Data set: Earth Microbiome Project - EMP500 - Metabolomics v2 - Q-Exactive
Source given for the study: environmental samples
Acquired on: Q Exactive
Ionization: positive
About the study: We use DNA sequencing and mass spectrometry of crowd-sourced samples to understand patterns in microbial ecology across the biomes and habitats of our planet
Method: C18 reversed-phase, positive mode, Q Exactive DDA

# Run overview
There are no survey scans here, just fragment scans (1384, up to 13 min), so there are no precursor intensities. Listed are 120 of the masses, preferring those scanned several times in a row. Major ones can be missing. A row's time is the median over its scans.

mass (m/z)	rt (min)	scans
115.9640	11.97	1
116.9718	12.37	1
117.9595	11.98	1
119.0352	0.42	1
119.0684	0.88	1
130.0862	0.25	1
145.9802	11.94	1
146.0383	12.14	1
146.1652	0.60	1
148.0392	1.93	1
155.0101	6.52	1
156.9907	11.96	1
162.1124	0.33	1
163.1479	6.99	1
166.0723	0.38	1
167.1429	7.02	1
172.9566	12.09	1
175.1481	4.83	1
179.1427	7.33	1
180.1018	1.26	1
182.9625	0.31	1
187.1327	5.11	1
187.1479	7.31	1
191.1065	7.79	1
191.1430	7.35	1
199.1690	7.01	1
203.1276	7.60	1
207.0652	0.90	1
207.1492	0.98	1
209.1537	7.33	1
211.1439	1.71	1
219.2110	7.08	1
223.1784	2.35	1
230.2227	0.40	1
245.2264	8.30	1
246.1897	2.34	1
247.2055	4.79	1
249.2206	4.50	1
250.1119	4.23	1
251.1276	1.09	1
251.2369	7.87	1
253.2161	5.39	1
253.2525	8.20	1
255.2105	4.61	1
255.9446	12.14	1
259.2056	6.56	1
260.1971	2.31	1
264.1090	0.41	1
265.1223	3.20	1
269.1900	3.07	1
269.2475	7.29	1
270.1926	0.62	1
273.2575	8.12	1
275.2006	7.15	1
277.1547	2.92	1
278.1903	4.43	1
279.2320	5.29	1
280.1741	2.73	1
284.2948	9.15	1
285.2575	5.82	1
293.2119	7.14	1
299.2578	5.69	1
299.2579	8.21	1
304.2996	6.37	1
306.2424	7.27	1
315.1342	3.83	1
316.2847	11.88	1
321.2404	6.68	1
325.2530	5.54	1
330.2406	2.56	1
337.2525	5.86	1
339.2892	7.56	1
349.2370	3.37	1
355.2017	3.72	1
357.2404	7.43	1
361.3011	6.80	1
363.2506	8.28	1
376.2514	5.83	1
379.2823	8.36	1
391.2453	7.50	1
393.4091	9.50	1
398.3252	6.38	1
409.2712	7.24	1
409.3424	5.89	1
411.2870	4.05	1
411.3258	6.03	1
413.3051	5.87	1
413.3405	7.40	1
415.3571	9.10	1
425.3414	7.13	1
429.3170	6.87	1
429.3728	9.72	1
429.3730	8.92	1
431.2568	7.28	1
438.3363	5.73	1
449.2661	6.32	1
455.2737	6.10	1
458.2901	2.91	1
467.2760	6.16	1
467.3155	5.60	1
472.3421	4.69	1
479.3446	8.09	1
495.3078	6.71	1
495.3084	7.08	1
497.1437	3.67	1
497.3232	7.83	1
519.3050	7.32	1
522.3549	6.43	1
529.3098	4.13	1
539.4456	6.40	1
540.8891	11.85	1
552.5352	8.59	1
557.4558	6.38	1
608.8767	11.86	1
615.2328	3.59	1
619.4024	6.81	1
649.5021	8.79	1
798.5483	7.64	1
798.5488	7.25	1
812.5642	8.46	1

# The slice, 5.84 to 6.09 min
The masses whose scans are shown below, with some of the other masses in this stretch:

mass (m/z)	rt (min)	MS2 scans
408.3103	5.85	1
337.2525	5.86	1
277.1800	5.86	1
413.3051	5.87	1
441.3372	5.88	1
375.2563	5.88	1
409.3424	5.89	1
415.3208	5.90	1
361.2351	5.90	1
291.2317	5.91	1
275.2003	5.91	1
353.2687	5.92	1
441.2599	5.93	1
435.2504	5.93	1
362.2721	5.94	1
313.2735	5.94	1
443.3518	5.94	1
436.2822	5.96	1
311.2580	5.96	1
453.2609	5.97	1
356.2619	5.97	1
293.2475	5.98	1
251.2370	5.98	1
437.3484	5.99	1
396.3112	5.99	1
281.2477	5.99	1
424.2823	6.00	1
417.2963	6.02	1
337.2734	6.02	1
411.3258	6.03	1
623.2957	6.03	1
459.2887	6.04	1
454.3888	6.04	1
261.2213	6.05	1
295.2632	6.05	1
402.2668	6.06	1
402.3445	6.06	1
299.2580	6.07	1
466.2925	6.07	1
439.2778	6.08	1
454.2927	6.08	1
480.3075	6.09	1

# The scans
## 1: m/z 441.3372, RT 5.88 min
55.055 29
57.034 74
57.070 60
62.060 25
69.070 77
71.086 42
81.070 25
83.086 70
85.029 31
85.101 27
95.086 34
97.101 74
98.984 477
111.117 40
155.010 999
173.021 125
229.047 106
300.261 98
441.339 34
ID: Tentative composition C29H45O3+. This scan alone may not settle the call. Much of the strong signal is not assigned to this ion.

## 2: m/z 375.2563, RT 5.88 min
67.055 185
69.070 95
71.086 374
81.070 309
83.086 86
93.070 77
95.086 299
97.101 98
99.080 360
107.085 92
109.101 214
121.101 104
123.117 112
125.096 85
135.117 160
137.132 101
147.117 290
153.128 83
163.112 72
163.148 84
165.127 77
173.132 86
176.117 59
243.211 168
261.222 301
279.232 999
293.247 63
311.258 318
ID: Tentative formulas, best first: C20H39O4S+, score 0.59. The first would be C20H38O4S as [M+H]+. Under C20H39O4S+: assigned ions: 311.258 C19H35O3+, 293.247 C19H33O2+, 279.232 C18H31O2+, 261.222 C18H29O+, 243.211 C18H27+, 173.132 C13H17+, 165.127 C11H17O+, 163.148 C12H19+, 163.112 C11H15O+, 153.128 C10H17O+, 147.117 C11H15+, 137.132 C10H17+, 125.096 C8H13O+, 123.117 C9H15+, 109.101 C8H13+, 107.085 C8H11+, 99.080 C6H11O+, 97.101 C7H13+, 95.086 C7H11+, 93.070 C7H9+, 83.086 C6H11+, 81.070 C6H9+, 71.086 C5H11+, 69.070 C5H9+, 67.055 C5H7+.

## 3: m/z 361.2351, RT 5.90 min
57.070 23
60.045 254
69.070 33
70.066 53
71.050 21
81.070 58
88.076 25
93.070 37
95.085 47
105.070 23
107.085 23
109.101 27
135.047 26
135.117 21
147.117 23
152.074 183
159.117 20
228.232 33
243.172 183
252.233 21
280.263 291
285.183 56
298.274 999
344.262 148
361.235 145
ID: Tentative composition C20H34NaO4+. This scan alone may not settle the call. Much of the strong signal is not assigned to this ion.

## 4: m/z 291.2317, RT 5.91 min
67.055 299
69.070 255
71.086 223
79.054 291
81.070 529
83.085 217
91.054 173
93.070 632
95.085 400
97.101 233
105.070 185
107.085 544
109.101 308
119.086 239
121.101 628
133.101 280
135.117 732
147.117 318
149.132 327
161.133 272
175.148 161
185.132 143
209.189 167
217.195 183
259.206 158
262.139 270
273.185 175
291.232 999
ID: Ion formula C19H31O2+; adduct and structure open. Estimated probability 1.00. Class: Fatty Acyls.
Peaks:
- 67.055: C5H7+
- 69.070: C5H9+
- 71.086: C5H11+
- 79.054: C6H7+
- 81.070: C6H9+
- 83.085: C6H11+
- 91.054: C7H7+
- 93.070: C7H9+ (loss of C12H22O2)
- 95.085: C7H11+ (loss of C12H20O2)
- 97.101: C7H13+ (loss of C12H18O2)
- 105.070: C8H9+ (loss of C11H22O2)
- 107.085: C8H11+ (loss of C11H20O2)
- 109.101: C8H13+ (loss of C11H18O2)
- 119.086: C9H11+ (loss of C10H20O2)
- 133.101: C10H13+ (loss of C9H18O2)
- 147.117: C11H15+ (loss of C8H16O2)
- 149.132: C11H17+ (loss of C8H14O2)
- 161.133: C12H17+ (loss of C7H14O2)
- 175.148: C13H19+ (loss of C6H12O2)
- 209.189: C14H25O+ (loss of C5H6O)
- 217.195: C16H25+ (loss of C3H6O2)
- 259.206: C18H27O+ (loss of CH4O)
- 291.232: C19H31O2+ (precursor)

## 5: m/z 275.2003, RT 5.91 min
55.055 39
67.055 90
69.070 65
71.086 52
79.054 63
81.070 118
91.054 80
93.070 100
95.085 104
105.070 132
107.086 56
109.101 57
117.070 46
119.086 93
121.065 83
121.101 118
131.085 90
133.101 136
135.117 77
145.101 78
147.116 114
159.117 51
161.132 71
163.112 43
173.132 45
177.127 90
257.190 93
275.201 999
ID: Ion formula C18H27O2+; adduct and structure open. Estimated probability 1.00. Class: Fatty Acyls.
Peaks:
- 55.055: C4H7+
- 67.055: C5H7+
- 69.070: C5H9+
- 71.086: C5H11+
- 79.054: C6H7+ (loss of C12H20O2)
- 81.070: C6H9+ (loss of C12H18O2)
- 91.054: C7H7+ (loss of C11H20O2)
- 93.070: C7H9+ (loss of C11H18O2)
- 95.085: C7H11+ (loss of C11H16O2)
- 105.070: C8H9+ (loss of C10H18O2)
- 107.086: C8H11+ (loss of C10H16O2)
- 109.101: C8H13+ (loss of C10H14O2)
- 117.070: C9H9+ (loss of C9H18O2)
- 119.086: C9H11+ (loss of C9H16O2)
- 121.065: C8H9O+ (loss of C10H18O)
- 131.085: C10H11+ (loss of C8H16O2)
- 133.101: C10H13+ (loss of C8H14O2)
- 145.101: C11H13+ (loss of C7H14O2)
- 147.116: C11H15+ (loss of C7H12O2)
- 159.117: C12H15+ (loss of C6H12O2)
- 161.132: C12H17+ (loss of C6H10O2)
- 163.112: C11H15O+ (loss of C7H12O)
- 173.132: C13H17+ (loss of C5H10O2)
- 177.127: C12H17O+ (loss of C6H10O)
- 257.190: C18H25O+ (loss of H2O)
- 275.201: C18H27O2+ (precursor)

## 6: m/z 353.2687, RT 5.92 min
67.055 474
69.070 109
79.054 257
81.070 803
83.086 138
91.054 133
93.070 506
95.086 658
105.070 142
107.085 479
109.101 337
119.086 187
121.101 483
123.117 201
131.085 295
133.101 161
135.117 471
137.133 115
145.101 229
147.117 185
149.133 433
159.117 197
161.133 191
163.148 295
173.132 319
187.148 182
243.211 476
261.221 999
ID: A weak lead: MG 18:3, C21H36O4, [M+H]+. Estimated probability 0.57.
Peaks:
- 67.055: C5H7+
- 69.070: C5H9+
- 79.054: C6H7+
- 81.070: C6H9+
- 83.086: C6H11+
- 91.054: C7H7+
- 93.070: C7H9+
- 95.086: C7H11+
- 105.070: C8H9+
- 107.085: C8H11+
- 109.101: C8H13+
- 119.086: C9H11+
- 123.117: C9H15+
- 131.085: C10H11+
- 133.101: C10H13+
- 137.133: C10H17+
- 145.101: C11H13+
- 147.117: C11H15+
- 149.133: C11H17+
- 159.117: C12H15+
- 161.133: C12H17+ (loss of C9H20O4)
- 163.148: C12H19+ (loss of C9H18O4)
- 173.132: C13H17+
- 187.148: C14H19+
- 243.211: C18H27+
- 261.221: C18H29O+ (loss of C3H8O3)

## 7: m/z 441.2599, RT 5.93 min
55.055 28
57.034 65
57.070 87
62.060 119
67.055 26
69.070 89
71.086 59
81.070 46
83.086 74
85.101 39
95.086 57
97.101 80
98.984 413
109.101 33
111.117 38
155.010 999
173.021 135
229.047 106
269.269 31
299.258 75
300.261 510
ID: A weak lead: LPG O-14:1, C20H41O8P, [M+H]+. Estimated probability 0.62.
Peaks:
- 57.034: C3H5O+
- 57.070: C4H9+
- 69.070: C5H9+
- 71.086: C5H11+
- 81.070: C6H9+
- 83.086: C6H11+
- 95.086: C7H11+
- 97.101: C7H13+
- 98.984: H4O4P+
- 155.010: C3H8O5P+
- 173.021: C3H10O6P+
- 229.047: C6H14O7P+
- 299.258: C18H35O3+ (loss of C2H7O5P)

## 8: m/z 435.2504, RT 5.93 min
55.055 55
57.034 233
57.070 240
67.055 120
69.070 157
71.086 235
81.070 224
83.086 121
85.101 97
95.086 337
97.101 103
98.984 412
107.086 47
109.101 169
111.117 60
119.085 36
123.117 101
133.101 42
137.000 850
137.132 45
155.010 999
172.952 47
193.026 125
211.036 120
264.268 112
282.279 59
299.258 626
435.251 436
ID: A weak lead: LPG 15:0, C21H43O9P, [M+H-2H2O]+. Estimated probability 0.63.
Peaks:
- 55.055: C4H7+
- 57.034: C3H5O+
- 57.070: C4H9+
- 67.055: C5H7+
- 69.070: C5H9+
- 71.086: C5H11+
- 81.070: C6H9+
- 83.086: C6H11+
- 85.101: C6H13+
- 95.086: C7H11+
- 97.101: C7H13+
- 98.984: H4O4P+
- 107.086: C8H11+
- 109.101: C8H13+
- 111.117: C8H15+
- 123.117: C9H15+
- 133.101: C10H13+
- 137.000: C3H6O4P+
- 137.132: C10H17+
- 155.010: C3H8O5P+
- 193.026: C6H10O5P+
- 211.036: C6H12O6P+
- 299.258: C18H35O3+ (loss of C3H5O4P)
- 435.251: C21H40O7P+ (precursor)

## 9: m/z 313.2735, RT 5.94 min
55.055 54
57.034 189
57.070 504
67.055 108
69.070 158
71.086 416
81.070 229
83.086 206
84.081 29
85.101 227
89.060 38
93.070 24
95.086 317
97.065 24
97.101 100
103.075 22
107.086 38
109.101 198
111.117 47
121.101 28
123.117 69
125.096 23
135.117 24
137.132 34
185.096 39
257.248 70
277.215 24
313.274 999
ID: Probably MG 16:0, C19H38O4, as [M+H-H2O]+. Estimated probability 0.83.
Peaks:
- 55.055: C4H7+
- 57.034: C3H5O+
- 57.070: C4H9+
- 67.055: C5H7+
- 69.070: C5H9+
- 71.086: C5H11+
- 81.070: C6H9+
- 83.086: C6H11+
- 85.101: C6H13+
- 93.070: C7H9+
- 95.086: C7H11+
- 97.065: C6H9O+
- 97.101: C7H13+
- 103.075: C5H11O2+
- 107.086: C8H11+
- 109.101: C8H13+
- 111.117: C8H15+
- 123.117: C9H15+ (loss of C10H22O3)
- 125.096: C8H13O+ (loss of C11H24O2)
- 137.132: C10H17+ (loss of C9H20O3)
- 257.248: C16H33O2+ (loss of C3H4O)
- 313.274: C19H37O3+ (precursor)

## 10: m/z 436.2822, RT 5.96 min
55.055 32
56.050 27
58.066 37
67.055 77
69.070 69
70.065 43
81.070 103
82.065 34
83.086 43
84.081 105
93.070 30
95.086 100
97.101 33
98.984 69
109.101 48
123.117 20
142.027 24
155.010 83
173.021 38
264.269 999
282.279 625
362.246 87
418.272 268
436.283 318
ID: Probably LPE O-16:2, C21H42NO6P, as [M+H]+. Estimated probability 0.76.
Peaks:
- 67.055: C5H7+
- 69.070: C5H9+
- 70.065: C4H8N+
- 81.070: C6H9+
- 83.086: C6H11+
- 84.081: C5H10N+
- 95.086: C7H11+
- 98.984: H4O4P+
- 109.101: C8H13+
- 155.010: C3H8O5P+
- 264.269: C18H34N+ (loss of C3H9O6P)
- 282.279: C18H36NO+ (loss of C3H7O5P)
- 362.246: C18H37NO4P+ (loss of C3H6O2)
- 418.272: C21H41NO5P+ (loss of H2O)
- 436.283: C21H43NO6P+ (precursor)

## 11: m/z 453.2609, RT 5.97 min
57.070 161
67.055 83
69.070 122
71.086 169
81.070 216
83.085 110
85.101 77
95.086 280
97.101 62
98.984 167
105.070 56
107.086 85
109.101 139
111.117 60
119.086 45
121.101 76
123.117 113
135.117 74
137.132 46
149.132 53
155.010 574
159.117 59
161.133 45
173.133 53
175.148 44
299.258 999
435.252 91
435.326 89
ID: Comes out with scan 8, and together they fit one molecule, C21H43O9P, as [M+H-2H2O]+ there and [M+H-H2O]+ here. So this ion is probably C21H42O8P+.
Peaks:
- 57.070: C4H9+
- 67.055: C5H7+
- 69.070: C5H9+
- 71.086: C5H11+
- 81.070: C6H9+
- 83.085: C6H11+
- 85.101: C6H13+
- 95.086: C7H11+
- 97.101: C7H13+
- 98.984: H4O4P+
- 105.070: C8H9+
- 107.086: C8H11+
- 109.101: C8H13+
- 111.117: C8H15+
- 119.086: C9H11+
- 123.117: C9H15+
- 137.132: C10H17+
- 149.132: C11H17+
- 155.010: C3H8O5P+
- 159.117: C12H15+
- 161.133: C12H17+
- 173.133: C13H17+
- 175.148: C13H19+
- 299.258: C18H35O3+ (loss of C3H7O5P)

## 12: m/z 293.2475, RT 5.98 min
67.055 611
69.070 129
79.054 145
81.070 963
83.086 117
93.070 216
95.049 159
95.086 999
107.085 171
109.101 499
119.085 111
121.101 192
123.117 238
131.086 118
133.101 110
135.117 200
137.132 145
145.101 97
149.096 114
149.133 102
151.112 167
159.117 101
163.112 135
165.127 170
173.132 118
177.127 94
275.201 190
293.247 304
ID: A weak lead: FA 18:3 methyl ester, C19H32O2, [M+H]+. Estimated probability 0.58.
Peaks:
- 67.055: C5H7+
- 69.070: C5H9+
- 79.054: C6H7+
- 81.070: C6H9+
- 83.086: C6H11+
- 93.070: C7H9+
- 95.049: C6H7O+ (loss of C13H26O)
- 95.086: C7H11+ (loss of C12H22O2)
- 107.085: C8H11+ (loss of C11H22O2)
- 109.101: C8H13+ (loss of C11H20O2)
- 119.085: C9H11+ (loss of C10H22O2)
- 123.117: C9H15+ (loss of C10H18O2)
- 131.086: C10H11+
- 133.101: C10H13+ (loss of C9H20O2)
- 137.132: C10H17+ (loss of C9H16O2)
- 145.101: C11H13+
- 149.096: C10H13O+ (loss of C9H20O)
- 149.133: C11H17+ (loss of C8H16O2)
- 151.112: C10H15O+ (loss of C9H18O)
- 159.117: C12H15+
- 163.112: C11H15O+ (loss of C8H18O)
- 165.127: C11H17O+ (loss of C8H16O)
- 177.127: C12H17O+ (loss of C7H16O)
- 293.247: C19H33O2+ (precursor)

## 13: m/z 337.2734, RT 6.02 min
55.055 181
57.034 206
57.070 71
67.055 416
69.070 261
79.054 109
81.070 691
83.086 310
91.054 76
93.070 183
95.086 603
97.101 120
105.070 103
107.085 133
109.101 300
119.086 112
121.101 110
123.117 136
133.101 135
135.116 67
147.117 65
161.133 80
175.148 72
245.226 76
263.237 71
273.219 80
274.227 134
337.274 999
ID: A weak lead: MG 18:2, C21H38O4, [M+H-H2O]+. Estimated probability 0.69.
Peaks:
- 55.055: C4H7+
- 57.034: C3H5O+
- 57.070: C4H9+
- 67.055: C5H7+
- 69.070: C5H9+
- 79.054: C6H7+
- 81.070: C6H9+
- 83.086: C6H11+
- 91.054: C7H7+
- 93.070: C7H9+
- 95.086: C7H11+
- 97.101: C7H13+
- 105.070: C8H9+
- 107.085: C8H11+
- 109.101: C8H13+
- 119.086: C9H11+
- 123.117: C9H15+
- 133.101: C10H13+
- 147.117: C11H15+ (loss of C10H22O3)
- 161.133: C12H17+ (loss of C9H20O3)
- 175.148: C13H19+ (loss of C8H18O3)
- 245.226: C18H29+ (loss of C3H8O3)
- 263.237: C18H31O+ (loss of C3H6O2)
- 337.274: C21H37O3+ (precursor)

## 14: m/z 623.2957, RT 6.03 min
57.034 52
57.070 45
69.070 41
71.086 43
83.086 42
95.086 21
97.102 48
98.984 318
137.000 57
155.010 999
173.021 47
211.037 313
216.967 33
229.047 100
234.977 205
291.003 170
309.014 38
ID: Tentative formulas, best first: C30H49NaO10P+, score 0.13.

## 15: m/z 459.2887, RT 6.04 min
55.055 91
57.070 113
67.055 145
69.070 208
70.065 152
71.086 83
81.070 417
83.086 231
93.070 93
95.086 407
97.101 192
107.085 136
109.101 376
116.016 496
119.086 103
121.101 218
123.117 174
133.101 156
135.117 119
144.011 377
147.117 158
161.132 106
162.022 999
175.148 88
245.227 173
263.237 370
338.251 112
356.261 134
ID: Tentative composition C23H43N2O5S+. Estimated probability 0.54.
Peaks:
- 55.055: C4H7+
- 57.070: C4H9+
- 67.055: C5H7+
- 69.070: C5H9+
- 70.065: C4H8N+
- 71.086: C5H11+
- 81.070: C6H9+
- 83.086: C6H11+
- 93.070: C7H9+
- 95.086: C7H11+
- 97.101: C7H13+
- 107.085: C8H11+
- 109.101: C8H13+
- 116.016: C4H6NOS+
- 119.086: C9H11+
- 123.117: C9H15+
- 133.101: C10H13+
- 144.011: C5H6NO2S+
- 147.117: C11H15+
- 161.132: C12H17+
- 162.022: C5H8NO3S+
- 175.148: C13H19+
- 245.227: C18H29+
- 263.237: C18H31O+ (loss of C5H12N2O4S)
- 338.251: C20H36NOS+ (loss of C3H7NO4)
- 356.261: C20H38NO2S+ (loss of C3H5NO3)
Ranked candidates for C23H42N2O5S [M+H]+:
- CCCCCCCCCCCCC=CC(CCC(=O)O)SCC(N)C(=O)NCC(=O)O, p=0.06
- CCCCCCCCCCCCCC=CC(CC(=O)O)SCC(N)C(=O)NCC(=O)O (in silico), p=0.03
- not listed, p=0.91

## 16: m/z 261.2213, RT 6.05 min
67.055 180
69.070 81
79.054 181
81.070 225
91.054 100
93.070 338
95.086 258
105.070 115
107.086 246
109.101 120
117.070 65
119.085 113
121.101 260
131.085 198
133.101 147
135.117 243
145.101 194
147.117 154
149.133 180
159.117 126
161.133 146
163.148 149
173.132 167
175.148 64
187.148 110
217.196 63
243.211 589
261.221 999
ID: A weak lead: FA 18:3, C18H30O2, [M+H-H2O]+. Estimated probability 0.54.
Peaks:
- 67.055: C5H7+ (loss of C13H22O)
- 69.070: C5H9+ (loss of C13H20O)
- 79.054: C6H7+ (loss of C12H22O)
- 81.070: C6H9+ (loss of C12H20O)
- 91.054: C7H7+ (loss of C11H22O)
- 93.070: C7H9+ (loss of C11H20O)
- 95.086: C7H11+ (loss of C11H18O)
- 105.070: C8H9+ (loss of C10H20O)
- 107.086: C8H11+ (loss of C10H18O)
- 109.101: C8H13+ (loss of C10H16O)
- 117.070: C9H9+ (loss of C9H20O)
- 119.085: C9H11+ (loss of C9H18O)
- 131.085: C10H11+ (loss of C8H18O)
- 133.101: C10H13+ (loss of C8H16O)
- 145.101: C11H13+ (loss of C7H16O)
- 147.117: C11H15+ (loss of C7H14O)
- 149.133: C11H17+ (loss of C7H12O)
- 159.117: C12H15+ (loss of C6H14O)
- 161.133: C12H17+ (loss of C6H12O)
- 163.148: C12H19+ (loss of C6H10O)
- 173.132: C13H17+ (loss of C5H12O)
- 175.148: C13H19+ (loss of C5H10O)
- 187.148: C14H19+ (loss of C4H10O)
- 217.196: C16H25+ (loss of C2H4O)
- 243.211: C18H27+ (loss of H2O)
- 261.221: C18H29O+ (precursor)

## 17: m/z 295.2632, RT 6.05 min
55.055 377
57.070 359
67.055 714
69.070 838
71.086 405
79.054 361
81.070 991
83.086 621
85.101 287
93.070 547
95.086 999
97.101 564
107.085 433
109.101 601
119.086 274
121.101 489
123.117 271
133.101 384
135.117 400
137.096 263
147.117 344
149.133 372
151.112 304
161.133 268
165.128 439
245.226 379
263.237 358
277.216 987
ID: A weak lead: FA 18:1;O methyl ester, C19H36O3, [M+H-H2O]+. Estimated probability 0.65.
Peaks:
- 55.055: C4H7+
- 57.070: C4H9+
- 67.055: C5H7+
- 69.070: C5H9+
- 71.086: C5H11+
- 79.054: C6H7+
- 81.070: C6H9+
- 83.086: C6H11+
- 85.101: C6H13+
- 93.070: C7H9+
- 95.086: C7H11+
- 97.101: C7H13+ (loss of C12H22O2)
- 107.085: C8H11+ (loss of C11H24O2)
- 109.101: C8H13+ (loss of C11H22O2)
- 119.086: C9H11+
- 123.117: C9H15+ (loss of C10H20O2)
- 133.101: C10H13+
- 137.096: C9H13O+ (loss of C10H22O)
- 147.117: C11H15+
- 149.133: C11H17+ (loss of C8H18O2)
- 151.112: C10H15O+ (loss of C9H20O)
- 161.133: C12H17+
- 165.128: C11H17O+ (loss of C8H18O)
- 245.226: C18H29+
- 263.237: C18H31O+ (loss of CH4O)

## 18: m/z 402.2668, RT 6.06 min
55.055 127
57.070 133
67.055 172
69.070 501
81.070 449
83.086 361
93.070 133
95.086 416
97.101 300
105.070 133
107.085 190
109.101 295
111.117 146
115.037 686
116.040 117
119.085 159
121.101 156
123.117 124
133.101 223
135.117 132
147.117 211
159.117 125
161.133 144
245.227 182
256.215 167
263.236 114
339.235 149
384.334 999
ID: Tentative composition C21H40NO4S+. Estimated probability 0.80.
Peaks:
- 55.055: C4H7+
- 57.070: C4H9+
- 67.055: C5H7+
- 69.070: C5H9+
- 81.070: C6H9+
- 83.086: C6H11+
- 93.070: C7H9+
- 95.086: C7H11+
- 97.101: C7H13+
- 105.070: C8H9+
- 107.085: C8H11+
- 109.101: C8H13+
- 111.117: C8H15+
- 119.085: C9H11+
- 123.117: C9H15+
- 133.101: C10H13+
- 147.117: C11H15+
- 159.117: C12H15+
- 161.133: C12H17+
- 245.227: C18H29+
- 263.236: C18H31O+ (loss of C3H9NO3S)
- 339.235: C20H35O2S+ (loss of CH5NO2)

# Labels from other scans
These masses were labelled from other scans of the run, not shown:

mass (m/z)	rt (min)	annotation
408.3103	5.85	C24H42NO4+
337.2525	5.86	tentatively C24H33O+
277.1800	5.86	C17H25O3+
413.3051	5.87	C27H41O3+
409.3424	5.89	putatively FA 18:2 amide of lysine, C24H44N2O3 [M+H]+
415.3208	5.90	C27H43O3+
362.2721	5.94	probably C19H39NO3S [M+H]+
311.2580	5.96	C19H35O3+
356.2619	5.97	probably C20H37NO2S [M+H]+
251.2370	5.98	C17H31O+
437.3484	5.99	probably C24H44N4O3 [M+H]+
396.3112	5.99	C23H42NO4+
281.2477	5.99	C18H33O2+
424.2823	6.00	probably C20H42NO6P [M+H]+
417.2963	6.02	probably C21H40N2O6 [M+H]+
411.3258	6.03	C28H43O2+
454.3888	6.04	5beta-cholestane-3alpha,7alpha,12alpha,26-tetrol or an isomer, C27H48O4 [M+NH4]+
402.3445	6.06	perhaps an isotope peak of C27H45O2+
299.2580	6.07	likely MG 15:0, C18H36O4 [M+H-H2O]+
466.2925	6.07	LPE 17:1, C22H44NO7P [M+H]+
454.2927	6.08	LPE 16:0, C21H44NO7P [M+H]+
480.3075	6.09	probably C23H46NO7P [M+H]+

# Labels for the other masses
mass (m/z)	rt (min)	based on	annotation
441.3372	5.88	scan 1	tentatively C29H45O3+ (the spectrum may be mixed)
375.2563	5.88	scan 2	unknown
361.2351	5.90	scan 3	tentatively C20H34NaO4+ (the spectrum may be mixed)
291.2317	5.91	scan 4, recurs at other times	C19H31O2+ (perhaps background, or a peak's tail)
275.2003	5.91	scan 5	C18H27O2+
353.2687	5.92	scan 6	tentatively MG 18:3, C21H36O4 [M+H]+
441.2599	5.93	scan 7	tentatively LPG O-14:1, C20H41O8P [M+H]+
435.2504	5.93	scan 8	tentatively LPG 15:0, C21H43O9P [M+H-2H2O]+
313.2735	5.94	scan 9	likely MG 16:0, C19H38O4 [M+H-H2O]+
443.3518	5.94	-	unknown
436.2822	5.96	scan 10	likely LPE O-16:2, C21H42NO6P [M+H]+
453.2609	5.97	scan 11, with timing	probably [M+H-H2O]+ of the molecule that gives 435.2504 (tentatively LPG 15:0)
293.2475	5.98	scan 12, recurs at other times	tentatively FA 18:3 methyl ester, C19H32O2 [M+H]+ (perhaps background, or a peak's tail)
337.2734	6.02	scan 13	tentatively MG 18:2, C21H38O4 [M+H-H2O]+
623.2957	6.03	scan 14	unknown
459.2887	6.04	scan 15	tentatively C23H43N2O5S+
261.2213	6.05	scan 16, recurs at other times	tentatively FA 18:3, C18H30O2 [M+H-H2O]+ (perhaps background, or a peak's tail)
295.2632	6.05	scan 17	tentatively FA 18:1;O methyl ester, C19H36O3 [M+H-H2O]+
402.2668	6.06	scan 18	tentatively C21H40NO4S+
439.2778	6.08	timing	probably [M+Na]+ of the molecule that gives 417.2963 (C21H40N2O6)

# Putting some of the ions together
- At 5.93 min, 2 masses probably come from one molecule, tentatively LPG 15:0 (C21H43O9P): 435.2504 [M+H-2H2O]+ and 453.2609 [M+H-H2O]+.
- At 6.02 min, 2 masses probably come from one molecule, C21H40N2O6: 417.2963 [M+H]+ and 439.2778 [M+Na]+.